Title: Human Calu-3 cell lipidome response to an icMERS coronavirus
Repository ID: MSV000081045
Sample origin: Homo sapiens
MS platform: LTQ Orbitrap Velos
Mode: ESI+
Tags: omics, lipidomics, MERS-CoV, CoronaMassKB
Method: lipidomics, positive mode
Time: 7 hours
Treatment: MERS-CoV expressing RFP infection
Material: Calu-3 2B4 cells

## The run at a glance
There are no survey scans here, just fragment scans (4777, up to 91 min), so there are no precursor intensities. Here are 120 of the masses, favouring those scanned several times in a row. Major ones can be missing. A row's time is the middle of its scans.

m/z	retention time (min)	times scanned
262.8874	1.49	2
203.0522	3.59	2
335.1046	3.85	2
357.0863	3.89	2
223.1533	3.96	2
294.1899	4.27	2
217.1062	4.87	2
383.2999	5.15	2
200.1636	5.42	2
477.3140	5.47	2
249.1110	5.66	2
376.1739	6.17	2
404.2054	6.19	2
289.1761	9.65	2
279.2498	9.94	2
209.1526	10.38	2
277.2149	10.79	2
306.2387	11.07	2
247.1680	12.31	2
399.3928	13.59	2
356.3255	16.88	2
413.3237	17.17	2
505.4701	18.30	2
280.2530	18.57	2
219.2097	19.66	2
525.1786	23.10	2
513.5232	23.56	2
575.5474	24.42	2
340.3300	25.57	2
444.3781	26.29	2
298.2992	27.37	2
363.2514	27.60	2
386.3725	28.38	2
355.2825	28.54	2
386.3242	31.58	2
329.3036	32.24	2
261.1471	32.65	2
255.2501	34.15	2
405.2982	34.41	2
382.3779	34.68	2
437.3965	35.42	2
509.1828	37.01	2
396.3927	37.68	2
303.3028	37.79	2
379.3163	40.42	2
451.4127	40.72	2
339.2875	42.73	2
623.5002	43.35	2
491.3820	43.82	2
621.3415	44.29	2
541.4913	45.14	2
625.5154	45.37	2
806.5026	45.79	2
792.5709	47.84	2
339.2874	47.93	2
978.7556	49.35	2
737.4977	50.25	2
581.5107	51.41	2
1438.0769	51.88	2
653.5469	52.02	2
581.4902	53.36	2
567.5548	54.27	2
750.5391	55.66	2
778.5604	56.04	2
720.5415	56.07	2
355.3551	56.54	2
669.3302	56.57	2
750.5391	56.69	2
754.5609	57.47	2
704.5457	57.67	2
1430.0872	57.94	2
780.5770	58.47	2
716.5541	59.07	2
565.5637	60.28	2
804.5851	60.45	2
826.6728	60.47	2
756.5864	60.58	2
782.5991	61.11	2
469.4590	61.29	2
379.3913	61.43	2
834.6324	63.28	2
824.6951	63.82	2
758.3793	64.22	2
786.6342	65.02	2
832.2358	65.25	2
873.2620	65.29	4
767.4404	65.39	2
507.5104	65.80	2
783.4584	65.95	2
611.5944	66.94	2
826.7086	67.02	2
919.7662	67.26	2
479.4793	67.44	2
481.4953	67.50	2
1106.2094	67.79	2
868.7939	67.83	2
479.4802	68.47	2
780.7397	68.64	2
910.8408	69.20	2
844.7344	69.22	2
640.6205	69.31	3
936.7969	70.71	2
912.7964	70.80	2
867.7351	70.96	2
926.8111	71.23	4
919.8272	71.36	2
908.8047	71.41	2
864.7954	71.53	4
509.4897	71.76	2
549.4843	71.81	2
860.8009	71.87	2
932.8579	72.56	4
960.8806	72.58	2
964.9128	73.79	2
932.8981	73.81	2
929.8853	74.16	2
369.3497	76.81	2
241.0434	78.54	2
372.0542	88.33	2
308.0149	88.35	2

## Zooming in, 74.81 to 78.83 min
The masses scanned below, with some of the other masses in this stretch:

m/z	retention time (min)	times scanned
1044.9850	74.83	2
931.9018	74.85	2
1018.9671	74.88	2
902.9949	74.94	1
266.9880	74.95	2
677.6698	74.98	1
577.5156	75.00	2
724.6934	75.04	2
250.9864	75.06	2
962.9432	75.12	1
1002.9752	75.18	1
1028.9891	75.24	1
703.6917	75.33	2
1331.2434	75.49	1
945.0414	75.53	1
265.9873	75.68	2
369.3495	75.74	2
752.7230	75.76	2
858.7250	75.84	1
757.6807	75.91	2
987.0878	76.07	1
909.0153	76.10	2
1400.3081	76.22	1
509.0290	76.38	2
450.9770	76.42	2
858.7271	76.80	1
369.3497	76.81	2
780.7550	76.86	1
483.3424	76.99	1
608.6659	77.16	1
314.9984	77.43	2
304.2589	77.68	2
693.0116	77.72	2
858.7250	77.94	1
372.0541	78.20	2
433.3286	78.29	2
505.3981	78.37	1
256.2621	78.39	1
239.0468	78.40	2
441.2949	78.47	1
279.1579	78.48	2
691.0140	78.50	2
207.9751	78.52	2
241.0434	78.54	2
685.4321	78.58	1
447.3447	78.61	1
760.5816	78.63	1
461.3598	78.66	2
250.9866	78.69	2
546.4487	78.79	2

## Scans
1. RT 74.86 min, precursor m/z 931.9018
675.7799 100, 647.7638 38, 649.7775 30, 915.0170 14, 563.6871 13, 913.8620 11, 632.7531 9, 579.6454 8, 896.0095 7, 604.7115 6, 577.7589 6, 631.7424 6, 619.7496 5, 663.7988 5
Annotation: Best ion formula, uncertain: C61H119O5+. A better scan would help confirm this.

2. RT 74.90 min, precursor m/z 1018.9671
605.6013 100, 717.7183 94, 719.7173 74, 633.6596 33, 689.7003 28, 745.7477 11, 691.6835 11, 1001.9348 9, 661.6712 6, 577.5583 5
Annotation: Best ion formula, uncertain: C65H128NO6+. A better scan would help confirm this.

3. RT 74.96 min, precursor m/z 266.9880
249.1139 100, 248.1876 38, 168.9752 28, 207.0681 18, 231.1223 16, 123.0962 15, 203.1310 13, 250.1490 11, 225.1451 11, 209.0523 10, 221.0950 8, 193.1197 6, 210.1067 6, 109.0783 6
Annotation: Likely inorganic or metal-containing ion. A better scan would help confirm this. Estimated probability 0.78.

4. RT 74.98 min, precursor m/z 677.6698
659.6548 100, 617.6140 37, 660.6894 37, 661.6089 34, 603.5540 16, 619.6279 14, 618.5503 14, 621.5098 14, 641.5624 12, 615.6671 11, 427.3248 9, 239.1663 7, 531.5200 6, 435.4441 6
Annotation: Likely inorganic or metal-containing ion. Estimated probability 0.65.

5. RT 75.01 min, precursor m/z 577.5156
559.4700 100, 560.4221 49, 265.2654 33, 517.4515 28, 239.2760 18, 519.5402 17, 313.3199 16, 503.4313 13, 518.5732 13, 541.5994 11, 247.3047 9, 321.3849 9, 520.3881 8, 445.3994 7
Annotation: Ion formula C37H69O4+; adduct and structure open. A better scan would help confirm this.

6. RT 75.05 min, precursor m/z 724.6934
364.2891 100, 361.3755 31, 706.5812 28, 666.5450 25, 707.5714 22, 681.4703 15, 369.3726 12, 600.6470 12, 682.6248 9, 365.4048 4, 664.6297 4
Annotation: Best ion formula, uncertain: C49H90NO2+. A better scan would help confirm this. Much of the strong signal is not assigned to this ion.

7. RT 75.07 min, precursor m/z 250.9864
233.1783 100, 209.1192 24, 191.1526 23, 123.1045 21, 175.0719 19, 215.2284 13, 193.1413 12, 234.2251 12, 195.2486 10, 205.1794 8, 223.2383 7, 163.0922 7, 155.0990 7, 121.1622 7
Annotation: Likely inorganic or metal-containing ion. A better scan would help confirm this. Estimated probability 0.78.

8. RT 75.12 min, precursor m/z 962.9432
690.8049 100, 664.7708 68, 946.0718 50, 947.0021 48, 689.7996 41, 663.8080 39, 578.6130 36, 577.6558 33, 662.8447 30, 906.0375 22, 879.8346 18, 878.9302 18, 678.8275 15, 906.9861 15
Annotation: Best ion formula, uncertain: C62H124NO5+. A better scan would help confirm this.

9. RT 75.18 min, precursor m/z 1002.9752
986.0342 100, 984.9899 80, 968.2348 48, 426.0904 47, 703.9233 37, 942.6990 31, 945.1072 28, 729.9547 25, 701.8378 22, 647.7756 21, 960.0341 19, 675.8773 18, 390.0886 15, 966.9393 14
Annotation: Best ion formula, uncertain: C65H128NO5+. A better scan would help confirm this.

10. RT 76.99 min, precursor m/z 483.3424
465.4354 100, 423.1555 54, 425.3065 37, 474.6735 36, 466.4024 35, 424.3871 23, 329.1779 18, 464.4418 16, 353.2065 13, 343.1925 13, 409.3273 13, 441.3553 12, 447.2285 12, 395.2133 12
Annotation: Best ion formula, uncertain: C29H48NaO4+. This ion alone may not settle the call.

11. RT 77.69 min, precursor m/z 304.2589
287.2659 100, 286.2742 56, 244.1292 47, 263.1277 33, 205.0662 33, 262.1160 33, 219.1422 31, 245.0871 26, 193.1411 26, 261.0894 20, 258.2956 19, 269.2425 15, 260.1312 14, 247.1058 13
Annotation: Ion formula C18H35NNaO+; adduct and structure open. This ion alone may not settle the call. Much of the strong signal is not assigned to this ion.

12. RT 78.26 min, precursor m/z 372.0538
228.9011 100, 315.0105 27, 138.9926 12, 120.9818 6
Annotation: Likely inorganic or metal-containing ion. A better scan would help confirm this. Estimated probability 0.78.

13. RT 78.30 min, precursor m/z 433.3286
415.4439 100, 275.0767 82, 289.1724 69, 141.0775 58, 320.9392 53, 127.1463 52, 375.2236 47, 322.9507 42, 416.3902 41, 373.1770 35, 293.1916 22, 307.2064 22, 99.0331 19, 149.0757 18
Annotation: Best ion formula, uncertain: C27H45O4+. Much of the strong signal is not assigned to this ion.

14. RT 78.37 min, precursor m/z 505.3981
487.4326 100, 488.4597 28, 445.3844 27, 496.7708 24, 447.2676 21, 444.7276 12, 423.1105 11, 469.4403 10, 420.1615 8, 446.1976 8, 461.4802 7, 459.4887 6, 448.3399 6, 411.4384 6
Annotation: Best ion formula, uncertain: C30H53N2O4+. A better scan would help confirm this. Much of the strong signal is not assigned to this ion.

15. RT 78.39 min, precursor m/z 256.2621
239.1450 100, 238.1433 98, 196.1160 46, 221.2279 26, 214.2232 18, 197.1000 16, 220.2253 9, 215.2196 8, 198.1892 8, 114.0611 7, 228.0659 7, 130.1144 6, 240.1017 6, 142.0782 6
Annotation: Best ion formula, uncertain: C16H34NO+. Much of the strong signal is not assigned to this ion.

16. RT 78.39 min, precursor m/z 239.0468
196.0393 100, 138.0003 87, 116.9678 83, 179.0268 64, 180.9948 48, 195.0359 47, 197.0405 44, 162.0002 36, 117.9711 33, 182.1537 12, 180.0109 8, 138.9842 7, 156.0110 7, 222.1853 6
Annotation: Likely inorganic or metal-containing ion. A better scan would help confirm this. Estimated probability 0.78.

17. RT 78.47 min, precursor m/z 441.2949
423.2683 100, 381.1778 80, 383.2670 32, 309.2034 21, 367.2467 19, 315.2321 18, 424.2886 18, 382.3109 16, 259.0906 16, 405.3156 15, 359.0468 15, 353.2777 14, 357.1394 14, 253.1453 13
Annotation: Ion formula C26H42NaO4+; adduct and structure open. This ion alone may not settle the call.

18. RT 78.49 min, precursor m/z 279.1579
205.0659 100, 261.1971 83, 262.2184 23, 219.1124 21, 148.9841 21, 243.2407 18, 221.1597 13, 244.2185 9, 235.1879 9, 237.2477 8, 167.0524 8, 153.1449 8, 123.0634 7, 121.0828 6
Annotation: Ion formula C16H23O4+; adduct and structure open. A better scan would help confirm this. Much of the strong signal is not assigned to this ion.

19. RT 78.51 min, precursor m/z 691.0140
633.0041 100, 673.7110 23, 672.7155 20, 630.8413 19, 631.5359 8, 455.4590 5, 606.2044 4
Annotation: Likely inorganic or metal-containing ion. A better scan would help confirm this. Estimated probability 0.78.

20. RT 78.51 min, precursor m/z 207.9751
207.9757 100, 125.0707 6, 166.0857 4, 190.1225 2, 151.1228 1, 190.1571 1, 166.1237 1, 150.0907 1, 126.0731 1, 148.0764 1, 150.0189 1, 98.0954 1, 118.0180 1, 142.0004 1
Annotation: Unknown.

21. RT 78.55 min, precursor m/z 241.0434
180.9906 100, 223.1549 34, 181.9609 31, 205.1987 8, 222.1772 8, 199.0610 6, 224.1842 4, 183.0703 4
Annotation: Likely inorganic or metal-containing ion. A better scan would help confirm this. Estimated probability 0.78.

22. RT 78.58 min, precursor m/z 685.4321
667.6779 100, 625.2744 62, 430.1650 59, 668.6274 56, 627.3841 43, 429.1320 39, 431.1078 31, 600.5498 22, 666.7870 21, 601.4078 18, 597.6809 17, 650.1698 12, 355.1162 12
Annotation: Ion formula C42H63NaO4P+; adduct and structure open. This ion alone may not settle the call.

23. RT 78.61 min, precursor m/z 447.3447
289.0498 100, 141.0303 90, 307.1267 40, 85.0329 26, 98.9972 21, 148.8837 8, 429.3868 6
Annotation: Best ion formula, uncertain: C28H47O4+. A better scan would help confirm this. Much of the strong signal is not assigned to this ion.

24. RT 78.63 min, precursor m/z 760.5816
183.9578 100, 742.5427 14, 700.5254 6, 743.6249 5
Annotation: Ion formula C42H83NO8P+; adduct and structure open. A better scan would help confirm this. Much of the strong signal is not assigned to this ion.

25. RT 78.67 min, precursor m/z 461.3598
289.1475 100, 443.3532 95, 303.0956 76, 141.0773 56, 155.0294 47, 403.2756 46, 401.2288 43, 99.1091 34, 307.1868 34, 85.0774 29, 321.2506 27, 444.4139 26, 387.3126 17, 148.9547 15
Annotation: Best ion formula, uncertain: C29H49O4+. Much of the strong signal is not assigned to this ion.

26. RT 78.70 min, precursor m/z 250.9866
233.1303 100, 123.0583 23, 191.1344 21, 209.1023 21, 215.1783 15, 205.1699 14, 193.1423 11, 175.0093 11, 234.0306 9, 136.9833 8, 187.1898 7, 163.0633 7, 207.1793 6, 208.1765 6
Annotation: Likely inorganic or metal-containing ion. A better scan would help confirm this. Estimated probability 0.78.

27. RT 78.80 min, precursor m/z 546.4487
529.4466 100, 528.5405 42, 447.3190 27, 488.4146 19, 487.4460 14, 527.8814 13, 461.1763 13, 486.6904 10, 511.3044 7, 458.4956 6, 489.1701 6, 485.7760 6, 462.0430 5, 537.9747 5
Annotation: Best ion formula, uncertain: C34H60NO4+.

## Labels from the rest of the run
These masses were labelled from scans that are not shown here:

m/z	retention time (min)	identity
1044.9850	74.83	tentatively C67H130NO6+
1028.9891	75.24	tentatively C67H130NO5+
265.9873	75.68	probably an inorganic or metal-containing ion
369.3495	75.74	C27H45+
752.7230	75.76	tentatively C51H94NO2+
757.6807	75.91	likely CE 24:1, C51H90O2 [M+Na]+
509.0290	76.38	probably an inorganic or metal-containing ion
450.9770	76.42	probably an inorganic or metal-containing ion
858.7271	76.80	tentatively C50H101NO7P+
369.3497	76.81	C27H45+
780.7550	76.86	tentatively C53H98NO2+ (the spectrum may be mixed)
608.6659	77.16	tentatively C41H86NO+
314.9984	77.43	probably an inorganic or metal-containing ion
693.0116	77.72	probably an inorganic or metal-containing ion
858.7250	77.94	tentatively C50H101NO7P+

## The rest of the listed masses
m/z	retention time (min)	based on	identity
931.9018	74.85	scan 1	tentatively C61H119O5+
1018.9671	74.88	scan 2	tentatively C65H128NO6+
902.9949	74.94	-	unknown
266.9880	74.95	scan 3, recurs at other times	probably an inorganic or metal-containing ion (perhaps background, or a peak's tail)
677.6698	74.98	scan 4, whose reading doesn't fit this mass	unknown
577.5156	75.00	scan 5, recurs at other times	probably C37H69O4+ (perhaps background, or a peak's tail)
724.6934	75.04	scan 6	tentatively C49H90NO2+ (the spectrum may be mixed)
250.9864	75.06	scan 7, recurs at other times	probably an inorganic or metal-containing ion (perhaps background, or a peak's tail)
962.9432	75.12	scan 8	tentatively C62H124NO5+
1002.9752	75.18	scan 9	tentatively C65H128NO5+
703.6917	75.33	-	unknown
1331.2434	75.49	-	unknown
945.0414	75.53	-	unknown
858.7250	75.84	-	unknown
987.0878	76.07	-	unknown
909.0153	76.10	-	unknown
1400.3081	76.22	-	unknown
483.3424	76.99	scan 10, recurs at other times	tentatively C29H48NaO4+ (perhaps background, or a peak's tail)
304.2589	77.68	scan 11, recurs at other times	probably C18H35NNaO+ (the spectrum may be mixed) (perhaps background, or a peak's tail)
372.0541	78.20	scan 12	probably an inorganic or metal-containing ion
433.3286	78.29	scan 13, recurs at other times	tentatively C27H45O4+ (the spectrum may be mixed) (perhaps background, or a peak's tail)
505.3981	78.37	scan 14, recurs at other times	tentatively C30H53N2O4+ (the spectrum may be mixed) (perhaps background, or a peak's tail)
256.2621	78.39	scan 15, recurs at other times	tentatively C16H34NO+ (the spectrum may be mixed) (perhaps background, or a peak's tail)
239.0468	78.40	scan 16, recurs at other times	probably an inorganic or metal-containing ion (perhaps background, or a peak's tail)
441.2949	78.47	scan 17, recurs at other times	probably C26H42NaO4+ (perhaps background, or a peak's tail)
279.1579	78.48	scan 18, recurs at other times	probably C16H23O4+ (the spectrum may be mixed) (perhaps background, or a peak's tail)
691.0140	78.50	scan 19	probably an inorganic or metal-containing ion
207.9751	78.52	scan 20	unknown
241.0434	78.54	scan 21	probably an inorganic or metal-containing ion
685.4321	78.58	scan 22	probably C42H63NaO4P+
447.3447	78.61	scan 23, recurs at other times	tentatively C28H47O4+ (the spectrum may be mixed) (perhaps background, or a peak's tail)
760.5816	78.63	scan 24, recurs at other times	probably C42H83NO8P+ (the spectrum may be mixed) (perhaps background, or a peak's tail)
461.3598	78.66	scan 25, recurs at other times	tentatively C29H49O4+ (the spectrum may be mixed) (perhaps background, or a peak's tail)
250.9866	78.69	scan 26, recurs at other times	probably an inorganic or metal-containing ion (perhaps background, or a peak's tail)
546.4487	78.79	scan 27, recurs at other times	tentatively C34H60NO4+ (perhaps background, or a peak's tail)